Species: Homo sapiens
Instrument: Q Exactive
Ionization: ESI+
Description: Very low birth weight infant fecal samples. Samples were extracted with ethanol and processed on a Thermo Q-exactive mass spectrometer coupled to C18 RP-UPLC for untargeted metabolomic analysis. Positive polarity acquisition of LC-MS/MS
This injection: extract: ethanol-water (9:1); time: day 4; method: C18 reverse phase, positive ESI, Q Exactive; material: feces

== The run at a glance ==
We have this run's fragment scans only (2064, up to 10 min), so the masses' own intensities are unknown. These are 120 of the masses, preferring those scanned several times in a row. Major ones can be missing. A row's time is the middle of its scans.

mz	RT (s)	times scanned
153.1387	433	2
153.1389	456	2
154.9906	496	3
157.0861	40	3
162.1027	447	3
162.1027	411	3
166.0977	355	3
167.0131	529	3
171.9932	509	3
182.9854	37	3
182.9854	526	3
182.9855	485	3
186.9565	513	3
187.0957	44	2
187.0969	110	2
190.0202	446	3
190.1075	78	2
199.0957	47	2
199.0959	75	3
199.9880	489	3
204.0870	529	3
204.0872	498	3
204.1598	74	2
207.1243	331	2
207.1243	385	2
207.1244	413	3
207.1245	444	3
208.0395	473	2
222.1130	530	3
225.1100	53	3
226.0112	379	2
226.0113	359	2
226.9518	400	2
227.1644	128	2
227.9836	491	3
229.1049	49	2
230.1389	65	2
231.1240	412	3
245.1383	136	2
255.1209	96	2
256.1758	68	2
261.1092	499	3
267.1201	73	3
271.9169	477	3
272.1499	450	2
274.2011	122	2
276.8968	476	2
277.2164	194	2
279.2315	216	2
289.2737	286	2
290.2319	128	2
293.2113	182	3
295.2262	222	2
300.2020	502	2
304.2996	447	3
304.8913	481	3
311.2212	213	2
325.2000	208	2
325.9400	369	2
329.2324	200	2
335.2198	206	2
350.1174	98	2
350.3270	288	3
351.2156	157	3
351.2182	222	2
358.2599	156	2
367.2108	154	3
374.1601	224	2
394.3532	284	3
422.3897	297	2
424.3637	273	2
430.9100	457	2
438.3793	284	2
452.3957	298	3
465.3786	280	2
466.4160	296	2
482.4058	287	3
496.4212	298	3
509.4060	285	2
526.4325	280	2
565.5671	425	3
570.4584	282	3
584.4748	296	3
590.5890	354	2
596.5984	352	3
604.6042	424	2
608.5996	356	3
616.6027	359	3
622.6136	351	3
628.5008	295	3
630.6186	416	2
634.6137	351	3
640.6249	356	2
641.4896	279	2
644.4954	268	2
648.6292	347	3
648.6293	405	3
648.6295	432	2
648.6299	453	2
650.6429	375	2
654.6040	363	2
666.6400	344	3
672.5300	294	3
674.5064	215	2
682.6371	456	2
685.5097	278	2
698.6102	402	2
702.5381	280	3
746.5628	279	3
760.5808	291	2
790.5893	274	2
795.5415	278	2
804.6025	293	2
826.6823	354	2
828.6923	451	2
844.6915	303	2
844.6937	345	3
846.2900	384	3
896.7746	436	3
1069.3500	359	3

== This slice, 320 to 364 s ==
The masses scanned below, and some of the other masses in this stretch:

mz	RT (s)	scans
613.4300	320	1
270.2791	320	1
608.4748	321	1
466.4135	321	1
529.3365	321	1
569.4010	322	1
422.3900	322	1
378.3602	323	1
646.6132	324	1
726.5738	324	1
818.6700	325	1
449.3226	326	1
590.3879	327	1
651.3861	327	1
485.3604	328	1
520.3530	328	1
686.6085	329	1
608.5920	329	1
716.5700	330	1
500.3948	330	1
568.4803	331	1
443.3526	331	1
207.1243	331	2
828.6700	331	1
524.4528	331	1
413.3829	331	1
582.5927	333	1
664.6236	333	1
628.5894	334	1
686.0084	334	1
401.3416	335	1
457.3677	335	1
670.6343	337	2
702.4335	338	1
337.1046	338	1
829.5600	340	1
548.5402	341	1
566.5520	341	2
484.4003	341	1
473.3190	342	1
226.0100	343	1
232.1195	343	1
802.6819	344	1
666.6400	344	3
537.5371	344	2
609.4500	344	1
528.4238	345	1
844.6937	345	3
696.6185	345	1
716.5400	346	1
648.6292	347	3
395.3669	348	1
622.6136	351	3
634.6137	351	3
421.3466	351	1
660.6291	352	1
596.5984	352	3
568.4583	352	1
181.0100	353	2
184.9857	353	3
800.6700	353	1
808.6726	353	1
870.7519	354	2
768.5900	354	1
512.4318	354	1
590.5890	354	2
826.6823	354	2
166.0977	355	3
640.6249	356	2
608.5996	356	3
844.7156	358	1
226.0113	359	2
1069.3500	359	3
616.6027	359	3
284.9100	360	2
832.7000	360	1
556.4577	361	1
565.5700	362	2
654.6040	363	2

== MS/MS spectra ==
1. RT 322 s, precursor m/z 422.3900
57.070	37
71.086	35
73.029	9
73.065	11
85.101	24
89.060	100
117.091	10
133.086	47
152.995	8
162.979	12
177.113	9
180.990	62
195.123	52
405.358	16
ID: Low-mass fragments fit 89.060 C4H9O2+, 85.101 C6H13+, 73.029 C3H5O2+, 71.086 C5H11+, 57.070 C4H9+. No confident formula. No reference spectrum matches.

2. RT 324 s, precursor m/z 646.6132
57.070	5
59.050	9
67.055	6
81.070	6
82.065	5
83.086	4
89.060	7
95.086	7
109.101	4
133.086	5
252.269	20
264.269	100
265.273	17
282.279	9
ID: [M+H]+ of Cer 18:1;O2/24:2, C42H79NO3 (rule-based lipid annotation).
Peak assignments: 57.070 C4H9+; 59.050 C3H7O+; 67.055 C5H7+; 81.070 C6H9+; 82.065 C5H8N+; 83.086 C6H11+; 95.086 C7H11+; 109.101 C8H13+; 252.269 C17H34N+; 264.269 C18H34N+; 282.279 C18H36NO+

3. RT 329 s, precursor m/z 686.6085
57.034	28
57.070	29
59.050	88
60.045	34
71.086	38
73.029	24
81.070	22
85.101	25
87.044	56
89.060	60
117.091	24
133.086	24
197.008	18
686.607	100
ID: Likely the lipid Cer 42:2;O3 (C42H81NO4, [M+Na]+). This ion alone may not settle the call. Confidence 0.71.
Peak assignments: 57.034 C3H5O+; 57.070 C4H9+; 59.050 C3H7O+; 60.045 C2H6NO+; 71.086 C5H11+; 73.029 C3H5O2+; 81.070 C6H9+; 85.101 C6H13+; 87.044 C4H7O2+; 117.091 C6H13O2+; 686.607 C42H81NNaO4+ precursor

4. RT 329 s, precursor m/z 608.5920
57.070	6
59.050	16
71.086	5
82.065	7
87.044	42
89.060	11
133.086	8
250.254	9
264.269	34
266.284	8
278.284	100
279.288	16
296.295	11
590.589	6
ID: Low-mass fragments fit 89.060 C4H9O2+, 87.044 C4H7O2+, 82.065 C5H8N+, 71.086 C5H11+, 59.050 C3H7O+, 57.070 C4H9+. No confident formula. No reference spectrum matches.

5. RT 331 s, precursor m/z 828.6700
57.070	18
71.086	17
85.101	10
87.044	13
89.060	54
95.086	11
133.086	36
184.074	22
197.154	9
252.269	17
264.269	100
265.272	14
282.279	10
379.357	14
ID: Low-mass fragments fit 95.086 C7H11+, 89.060 C4H9O2+, 87.044 C4H7O2+, 85.101 C6H13+, 71.086 C5H11+, 57.070 C4H9+. No confident formula. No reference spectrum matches.

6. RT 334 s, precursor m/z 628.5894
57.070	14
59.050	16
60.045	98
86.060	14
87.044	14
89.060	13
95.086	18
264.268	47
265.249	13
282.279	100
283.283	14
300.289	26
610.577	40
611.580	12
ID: Composition C38H78NO5+; not identified further. Confidence 1.00.
Peak assignments: 57.070 C4H9+; 59.050 C3H7O+; 60.045 C2H6NO+; 86.060 C4H8NO+; 87.044 C4H7O2+; 95.086 C7H11+; 264.268 C18H34N+; 282.279 C18H36NO+; 300.289 C18H38NO2+; 610.577 C38H76NO4+ (H2O lost)

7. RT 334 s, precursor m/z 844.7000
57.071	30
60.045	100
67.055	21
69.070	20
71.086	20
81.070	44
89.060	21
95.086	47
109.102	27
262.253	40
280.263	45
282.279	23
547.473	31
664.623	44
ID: Low-mass fragments fit 109.102 C8H13+, 95.086 C7H11+, 89.060 C4H9O2+, 81.070 C6H9+, 71.086 C5H11+, 69.070 C5H9+, 67.055 C5H7+, 60.045 C2H6NO+, 57.071 C4H9+. No confident formula. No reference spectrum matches.

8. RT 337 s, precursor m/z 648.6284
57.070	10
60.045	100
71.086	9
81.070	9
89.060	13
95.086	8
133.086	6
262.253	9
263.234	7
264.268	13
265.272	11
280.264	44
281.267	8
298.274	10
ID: Composition C42H82NO3+; not identified further. Confidence 0.99.
Peak assignments: 57.070 C4H9+; 60.045 C2H6NO+; 71.086 C5H11+; 81.070 C6H9+; 95.086 C7H11+; 262.253 C18H32N+; 264.268 C18H34N+; 280.264 C18H34NO+; 298.274 C18H36NO2+

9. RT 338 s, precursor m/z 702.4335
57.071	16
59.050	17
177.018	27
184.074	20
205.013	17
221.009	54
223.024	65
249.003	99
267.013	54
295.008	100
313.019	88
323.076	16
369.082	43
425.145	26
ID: Low-mass fragments fit 59.050 C3H7O+, 57.071 C4H9+. Tentative formulas, best first: C36H65NO10P+ 0.28. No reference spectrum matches.

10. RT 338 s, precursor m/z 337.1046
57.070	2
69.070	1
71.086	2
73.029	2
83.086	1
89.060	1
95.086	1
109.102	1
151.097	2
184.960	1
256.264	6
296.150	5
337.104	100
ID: Tentative composition C18H18NaO5+. This scan alone may not settle the call.

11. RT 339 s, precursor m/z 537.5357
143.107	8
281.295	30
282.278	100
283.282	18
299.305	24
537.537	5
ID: Tentatively N-[2-(hexadecanoylamino)ethyl]hexadecanamide, CCCCCCCCCCCCCCCC(=O)NCCNC(=O)CCCCCCCCCCCCCCC or a related isomer (C34H68N2O2, [M+H]+). Confidence 0.68. Class: Fatty Acyls.
Peak assignments: 143.107 C8H15O2+; 281.295 C18H37N2+; 282.278 C18H36NO+; 299.305 C18H39N2O+; 537.537 C34H69N2O2+ precursor

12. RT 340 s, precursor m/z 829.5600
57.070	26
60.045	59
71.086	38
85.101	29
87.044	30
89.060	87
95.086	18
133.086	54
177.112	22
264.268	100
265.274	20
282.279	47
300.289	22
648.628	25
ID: Low-mass fragments fit 95.086 C7H11+, 89.060 C4H9O2+, 87.044 C4H7O2+, 85.101 C6H13+, 71.086 C5H11+, 60.045 C2H6NO+, 57.070 C4H9+. No confident formula. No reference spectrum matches.

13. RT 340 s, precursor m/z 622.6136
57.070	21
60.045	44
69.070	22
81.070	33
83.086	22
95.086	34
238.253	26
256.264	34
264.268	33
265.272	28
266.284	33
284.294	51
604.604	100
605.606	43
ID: Composition C40H80NO3+; not identified further. Confidence 1.00.
Peak assignments: 57.070 C4H9+; 60.045 C2H6NO+; 69.070 C5H9+; 81.070 C6H9+; 83.086 C6H11+; 95.086 C7H11+; 238.253 C16H32N+; 256.264 C16H34NO+; 264.268 C18H34N+; 266.284 C18H36N+; 284.294 C18H38NO+; 604.604 C40H78NO2+ (H2O lost)

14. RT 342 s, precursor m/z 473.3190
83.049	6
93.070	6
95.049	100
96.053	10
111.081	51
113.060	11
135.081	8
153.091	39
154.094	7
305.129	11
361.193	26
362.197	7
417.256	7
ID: Composition C29H46O3P+; not identified further. This scan alone may not settle the call.

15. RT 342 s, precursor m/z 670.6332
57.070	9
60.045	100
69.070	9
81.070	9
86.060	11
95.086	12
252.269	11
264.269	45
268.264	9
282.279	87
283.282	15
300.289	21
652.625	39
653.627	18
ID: Composition C41H84NO5+; not identified further. Confidence 0.99.
Peak assignments: 57.070 C4H9+; 60.045 C2H6NO+; 69.070 C5H9+; 81.070 C6H9+; 86.060 C4H8NO+; 95.086 C7H11+; 252.269 C17H34N+; 264.269 C18H34N+; 268.264 C17H34NO+; 282.279 C18H36NO+; 300.289 C18H38NO2+; 652.625 C41H82NO4+ (H2O lost)

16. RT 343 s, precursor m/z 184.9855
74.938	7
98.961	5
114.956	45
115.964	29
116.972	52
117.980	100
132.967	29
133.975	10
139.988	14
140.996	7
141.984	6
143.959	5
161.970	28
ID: Reads as inorganic or metal-containing ion. Confidence 0.80.

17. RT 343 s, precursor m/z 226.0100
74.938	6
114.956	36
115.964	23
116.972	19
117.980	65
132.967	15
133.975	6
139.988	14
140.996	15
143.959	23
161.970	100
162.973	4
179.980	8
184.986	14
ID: Reads as inorganic or metal-containing ion. Confidence 0.80.

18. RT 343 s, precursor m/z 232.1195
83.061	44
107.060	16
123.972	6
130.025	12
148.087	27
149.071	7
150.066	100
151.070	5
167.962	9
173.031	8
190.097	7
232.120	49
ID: Ion C11H14N5O+, likely [M+H]+ of C11H13N5O; structure open. Confidence 0.84.
Peak assignments: 83.061 C4H7N2+; 107.060 C6H7N2+; 148.087 C8H10N3+ (C3H4N2O lost); 149.071 C8H9N2O+ (C3H5N3 lost); 150.066 C7H8N3O+ (C4H6N2 lost); 232.120 C11H14N5O+ precursor

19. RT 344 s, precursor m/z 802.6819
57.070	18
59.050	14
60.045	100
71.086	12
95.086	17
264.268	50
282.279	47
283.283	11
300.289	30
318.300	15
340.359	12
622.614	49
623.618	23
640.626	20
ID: Ion C46H92NO9+, likely [M+H]+ of C46H91NO9; structure open. Confidence 0.97.
Peak assignments: 57.070 C4H9+; 59.050 C3H7O+; 60.045 C2H6NO+; 71.086 C5H11+; 95.086 C7H11+; 264.268 C18H34N+; 282.279 C18H36NO+; 300.289 C18H38NO2+; 318.300 C18H40NO3+; 340.359 C22H46NO+; 622.614 C40H80NO3+; 640.626 C40H82NO4+

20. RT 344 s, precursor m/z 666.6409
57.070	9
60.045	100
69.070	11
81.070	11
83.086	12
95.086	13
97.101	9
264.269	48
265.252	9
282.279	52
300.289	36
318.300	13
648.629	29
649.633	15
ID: A weak lead: Cer 42:1;O3, C42H83NO4, [M+H]+. Confidence 0.53.
Peak assignments: 57.070 C4H9+; 60.045 C2H6NO+; 69.070 C5H9+; 81.070 C6H9+; 83.086 C6H11+; 95.086 C7H11+; 97.101 C7H13+; 264.269 C18H34N+; 265.252 C18H33O+; 282.279 C18H36NO+; 300.289 C18H38NO2+; 318.300 C18H40NO3+; 648.629 C42H82NO3+ (H2O lost)

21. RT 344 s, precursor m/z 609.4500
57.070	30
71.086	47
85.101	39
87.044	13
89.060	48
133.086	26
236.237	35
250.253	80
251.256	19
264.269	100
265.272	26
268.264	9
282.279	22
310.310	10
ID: Low-mass fragments fit 89.060 C4H9O2+, 87.044 C4H7O2+, 85.101 C6H13+, 71.086 C5H11+, 57.070 C4H9+. No confident formula. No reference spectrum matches.

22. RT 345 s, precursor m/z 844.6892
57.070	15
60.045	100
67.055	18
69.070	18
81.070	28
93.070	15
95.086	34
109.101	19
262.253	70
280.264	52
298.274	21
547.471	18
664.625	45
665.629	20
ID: A weak lead: HexCer 42:1;O4, C48H93NO10, [M+H]+. Confidence 0.62.
Peak assignments: 57.070 C4H9+; 60.045 C2H6NO+; 67.055 C5H7+; 69.070 C5H9+; 81.070 C6H9+; 93.070 C7H9+; 95.086 C7H11+; 109.101 C8H13+; 262.253 C18H32N+; 280.264 C18H34NO+; 298.274 C18H36NO2+; 664.625 C42H82NO4+

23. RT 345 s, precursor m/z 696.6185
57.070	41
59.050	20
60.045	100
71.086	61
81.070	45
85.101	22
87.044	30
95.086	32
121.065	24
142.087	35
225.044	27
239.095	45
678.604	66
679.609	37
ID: Low-mass fragments fit 95.086 C7H11+, 87.044 C4H7O2+, 85.101 C6H13+, 81.070 C6H9+, 71.086 C5H11+, 60.045 C2H6NO+, 59.050 C3H7O+, 57.070 C4H9+. No confident formula. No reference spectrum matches.

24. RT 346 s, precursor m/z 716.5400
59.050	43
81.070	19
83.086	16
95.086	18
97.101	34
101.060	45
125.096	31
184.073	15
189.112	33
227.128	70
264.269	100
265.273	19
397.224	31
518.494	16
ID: Low-mass fragments fit 97.101 C7H13+, 95.086 C7H11+, 83.086 C6H11+, 81.070 C6H9+, 59.050 C3H7O+. No confident formula. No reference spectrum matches.

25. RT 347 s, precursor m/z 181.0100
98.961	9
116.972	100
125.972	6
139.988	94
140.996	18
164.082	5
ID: Reads as inorganic or metal-containing ion. This scan alone may not settle the call. Confidence 0.75.

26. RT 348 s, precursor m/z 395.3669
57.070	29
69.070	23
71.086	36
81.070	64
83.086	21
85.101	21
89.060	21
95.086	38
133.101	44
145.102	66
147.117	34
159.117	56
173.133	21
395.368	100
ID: Ion C29H47+, likely [M+H-2H2O]+ of C29H50O2; structure open. Confidence 0.86. Class: Steroids and steroid derivatives.
Peak assignments: 57.070 C4H9+; 69.070 C5H9+; 71.086 C5H11+; 81.070 C6H9+; 83.086 C6H11+; 85.101 C6H13+; 95.086 C7H11+; 133.101 C10H13+; 145.102 C11H13+; 147.117 C11H15+; 159.117 C12H15+; 173.133 C13H17+; 395.368 C29H47+ precursor

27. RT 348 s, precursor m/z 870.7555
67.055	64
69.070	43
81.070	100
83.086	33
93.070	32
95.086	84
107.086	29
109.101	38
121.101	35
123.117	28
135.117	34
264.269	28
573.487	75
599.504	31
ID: Composition C55H100NO6+; not identified further. Confidence 0.99. Class: Glycerolipids.
Peak assignments: 67.055 C5H7+; 69.070 C5H9+; 81.070 C6H9+; 83.086 C6H11+; 93.070 C7H9+; 95.086 C7H11+; 107.086 C8H11+; 109.101 C8H13+; 121.101 C9H13+; 123.117 C9H15+; 135.117 C10H15+; 264.269 C18H34N+; 573.487 C37H65O4+; 599.504 C39H67O4+

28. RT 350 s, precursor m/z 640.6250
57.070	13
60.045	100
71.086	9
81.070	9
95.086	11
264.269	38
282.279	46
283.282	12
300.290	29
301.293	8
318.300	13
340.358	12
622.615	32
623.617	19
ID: A weak lead: Cer 40:0;O3, C40H81NO4, [M+H]+. Confidence 0.63.
Peak assignments: 57.070 C4H9+; 60.045 C2H6NO+; 71.086 C5H11+; 81.070 C6H9+; 95.086 C7H11+; 264.269 C18H34N+; 282.279 C18H36NO+; 300.290 C18H38NO2+; 318.300 C18H40NO3+; 340.358 C22H46NO+; 622.615 C40H80NO3+ (H2O lost)

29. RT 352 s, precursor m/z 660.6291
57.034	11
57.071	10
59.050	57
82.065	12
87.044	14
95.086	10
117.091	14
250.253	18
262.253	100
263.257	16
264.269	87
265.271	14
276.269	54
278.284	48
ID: Lipid: Cer 43:3;O2 (C43H81NO3, [M+H]+).
Peak assignments: 57.034 C3H5O+; 57.071 C4H9+; 59.050 C3H7O+; 82.065 C5H8N+; 87.044 C4H7O2+; 95.086 C7H11+; 117.091 C6H13O2+; 250.253 C17H32N+; 262.253 C18H32N+; 264.269 C18H34N+; 276.269 C19H34N+; 278.284 C19H36N+

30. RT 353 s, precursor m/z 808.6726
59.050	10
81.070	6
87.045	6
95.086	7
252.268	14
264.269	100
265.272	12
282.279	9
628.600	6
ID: Ion C48H90NO8+, likely [M+H]+ of C48H89NO8; structure open. Confidence 0.93.
Peak assignments: 59.050 C3H7O+; 81.070 C6H9+; 87.045 C4H7O2+; 95.086 C7H11+; 252.268 C17H34N+; 264.269 C18H34N+; 282.279 C18H36NO+

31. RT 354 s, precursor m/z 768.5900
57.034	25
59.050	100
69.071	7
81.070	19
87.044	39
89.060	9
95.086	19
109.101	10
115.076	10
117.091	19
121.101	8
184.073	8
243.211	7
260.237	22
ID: Tentative composition C44H83NO7P+. This scan alone may not settle the call. Confidence 0.70.
Peak assignments: 57.034 C3H5O+; 59.050 C3H7O+; 69.071 C5H9+; 81.070 C6H9+; 87.044 C4H7O2+; 95.086 C7H11+; 109.101 C8H13+; 115.076 C6H11O2+; 117.091 C6H13O2+; 121.101 C9H13+; 184.073 C5H15NO4P+; 243.211 C18H27+; 260.237 C18H30N+

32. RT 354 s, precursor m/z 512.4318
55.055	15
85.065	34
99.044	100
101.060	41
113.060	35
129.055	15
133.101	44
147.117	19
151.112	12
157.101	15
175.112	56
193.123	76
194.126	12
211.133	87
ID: Ion C30H58NO5+, likely [M+NH4]+ of C30H54O5; structure open. Confidence 0.77.
Peak assignments: 55.055 C4H7+; 85.065 C5H9O+; 99.044 C5H7O2+; 101.060 C5H9O2+; 113.060 C6H9O2+; 129.055 C6H9O3+; 133.101 C10H13+; 147.117 C11H15+; 151.112 C10H15O+; 157.101 C12H13+; 175.112 C12H15O+; 193.123 C12H17O2+; 211.133 C12H19O3+

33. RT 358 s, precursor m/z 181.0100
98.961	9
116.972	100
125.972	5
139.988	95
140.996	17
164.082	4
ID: Reads as inorganic or metal-containing ion. This scan alone may not settle the call. Confidence 0.72.

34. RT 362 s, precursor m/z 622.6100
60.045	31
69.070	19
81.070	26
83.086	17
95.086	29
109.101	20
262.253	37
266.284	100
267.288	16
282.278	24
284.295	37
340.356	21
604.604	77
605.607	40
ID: Comes out with scan 28, and the two masses fit one molecule, C40H81NO4, as [M+H]+ there and [M+H-H2O]+ here. From this scan alone: Likely the lipid Cer 40:1;O2 (C40H79NO3, [M+H]+). Confidence 0.89.
Peak assignments: 60.045 C2H6NO+; 69.070 C5H9+; 81.070 C6H9+; 83.086 C6H11+; 95.086 C7H11+; 109.101 C8H13+; 262.253 C18H32N+; 266.284 C18H36N+; 282.278 C18H36NO+; 284.295 C18H38NO+; 340.356 C22H46NO+; 604.604 C40H78NO2+ (H2O lost)

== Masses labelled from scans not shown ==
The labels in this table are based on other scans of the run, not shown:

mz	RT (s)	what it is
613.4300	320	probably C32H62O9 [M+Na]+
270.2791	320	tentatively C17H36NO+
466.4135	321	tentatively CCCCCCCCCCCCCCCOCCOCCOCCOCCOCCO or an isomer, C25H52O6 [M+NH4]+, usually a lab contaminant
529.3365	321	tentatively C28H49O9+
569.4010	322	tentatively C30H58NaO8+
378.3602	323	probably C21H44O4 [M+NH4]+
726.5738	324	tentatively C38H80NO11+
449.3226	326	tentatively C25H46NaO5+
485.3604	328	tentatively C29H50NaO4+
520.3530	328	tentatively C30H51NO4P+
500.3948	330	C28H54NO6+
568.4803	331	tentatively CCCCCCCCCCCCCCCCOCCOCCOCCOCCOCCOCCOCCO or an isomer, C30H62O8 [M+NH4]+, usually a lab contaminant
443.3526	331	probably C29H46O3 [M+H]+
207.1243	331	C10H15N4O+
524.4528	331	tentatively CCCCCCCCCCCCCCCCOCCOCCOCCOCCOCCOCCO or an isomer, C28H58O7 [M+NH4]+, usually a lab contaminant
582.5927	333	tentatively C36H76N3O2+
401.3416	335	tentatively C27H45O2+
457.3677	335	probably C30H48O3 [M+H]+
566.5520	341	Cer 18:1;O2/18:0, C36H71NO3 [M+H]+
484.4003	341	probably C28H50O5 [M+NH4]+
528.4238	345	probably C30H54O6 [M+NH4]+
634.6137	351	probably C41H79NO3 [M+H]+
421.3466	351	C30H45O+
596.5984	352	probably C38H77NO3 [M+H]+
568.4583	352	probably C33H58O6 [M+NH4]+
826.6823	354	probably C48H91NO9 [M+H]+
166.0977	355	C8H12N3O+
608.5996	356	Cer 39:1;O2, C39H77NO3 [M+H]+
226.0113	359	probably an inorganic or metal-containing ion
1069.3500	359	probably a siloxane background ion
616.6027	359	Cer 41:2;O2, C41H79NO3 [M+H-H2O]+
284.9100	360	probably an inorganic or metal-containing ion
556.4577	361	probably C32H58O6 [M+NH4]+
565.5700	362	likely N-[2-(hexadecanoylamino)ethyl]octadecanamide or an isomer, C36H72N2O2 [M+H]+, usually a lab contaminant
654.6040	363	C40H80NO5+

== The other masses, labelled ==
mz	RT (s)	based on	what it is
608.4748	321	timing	probably [M+NH4]+ of the molecule that gives 613.4300 (C32H62O9)
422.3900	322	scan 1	unknown
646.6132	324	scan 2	Cer 18:1;O2/24:2, C42H79NO3 [M+H]+
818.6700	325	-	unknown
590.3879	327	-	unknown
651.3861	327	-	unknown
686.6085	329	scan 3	likely Cer 42:2;O3, C42H81NO4 [M+Na]+
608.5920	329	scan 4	unknown
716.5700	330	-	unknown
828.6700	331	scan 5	unknown
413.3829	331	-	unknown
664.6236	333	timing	probably [M+H]+ of the molecule that gives 686.6085 (likely Cer 42:2;O3)
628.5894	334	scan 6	C38H78NO5+
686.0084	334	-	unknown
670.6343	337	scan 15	C41H84NO5+
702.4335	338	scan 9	unknown
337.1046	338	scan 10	tentatively C18H18NaO5+
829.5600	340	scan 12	unknown
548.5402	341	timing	probably [M+H-H2O]+ of the molecule that gives 566.5520 (Cer 18:1;O2/18:0)
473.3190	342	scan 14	probably C29H46O3P+
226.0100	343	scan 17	probably an inorganic or metal-containing ion
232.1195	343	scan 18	probably C11H13N5O [M+H]+
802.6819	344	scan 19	probably C46H91NO9 [M+H]+
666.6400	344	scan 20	tentatively Cer 42:1;O3, C42H83NO4 [M+H]+
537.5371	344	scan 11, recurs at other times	tentatively N-[2-(hexadecanoylamino)ethyl]hexadecanamide or an isomer, C34H68N2O2 [M+H]+, usually a lab contaminant (perhaps background, or a peak's tail)
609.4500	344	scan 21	unknown
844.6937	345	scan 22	tentatively HexCer 42:1;O4, C48H93NO10 [M+H]+
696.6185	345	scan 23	unknown
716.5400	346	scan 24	unknown
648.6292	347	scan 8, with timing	probably [M+H-H2O]+ of the molecule that gives 666.6400 (tentatively Cer 42:1;O3)
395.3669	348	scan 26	probably C29H50O2 [M+H-2H2O]+
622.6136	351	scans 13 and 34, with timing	likely Cer 40:1;O2, C40H79NO3 [M+H]+, though it may just be [M+H-H2O]+ of the molecule that gives 640.6249 (tentatively Cer 40:0;O3)
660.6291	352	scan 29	Cer 43:3;O2, C43H81NO3 [M+H]+
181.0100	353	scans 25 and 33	probably an inorganic or metal-containing ion
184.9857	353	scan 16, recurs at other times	probably an inorganic or metal-containing ion (perhaps background, or a peak's tail)
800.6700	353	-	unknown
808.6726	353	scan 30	probably C48H89NO8 [M+H]+
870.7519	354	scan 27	C55H100NO6+
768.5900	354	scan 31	tentatively C44H83NO7P+
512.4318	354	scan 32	probably C30H54O5 [M+NH4]+
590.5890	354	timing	probably [M+H-H2O]+ of the molecule that gives 608.5996 (Cer 39:1;O2)
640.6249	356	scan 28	tentatively Cer 40:0;O3, C40H81NO4 [M+H]+
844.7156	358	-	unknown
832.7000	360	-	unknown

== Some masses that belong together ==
- At 320 s, 2 masses probably come from one molecule, C32H62O9: 613.4300 [M+Na]+ and 608.4748 [M+NH4]+.
- At 329 s, 2 masses probably come from one molecule, likely Cer 42:2;O3 (C42H81NO4): 686.6085 [M+Na]+ and 664.6236 [M+H]+.
- At 341 s, 2 masses probably come from one molecule, Cer 18:1;O2/18:0 (C36H71NO3): 566.5520 [M+H]+ and 548.5402 [M+H-H2O]+.
- At 344 s, 2 masses probably come from one molecule, tentatively Cer 42:1;O3 (C42H83NO4): 666.6400 [M+H]+ and 648.6292 [M+H-H2O]+.
- At 356 s, 2 masses probably come from one molecule, Cer 39:1;O2 (C39H77NO3): 608.5996 [M+H]+ and 590.5890 [M+H-H2O]+.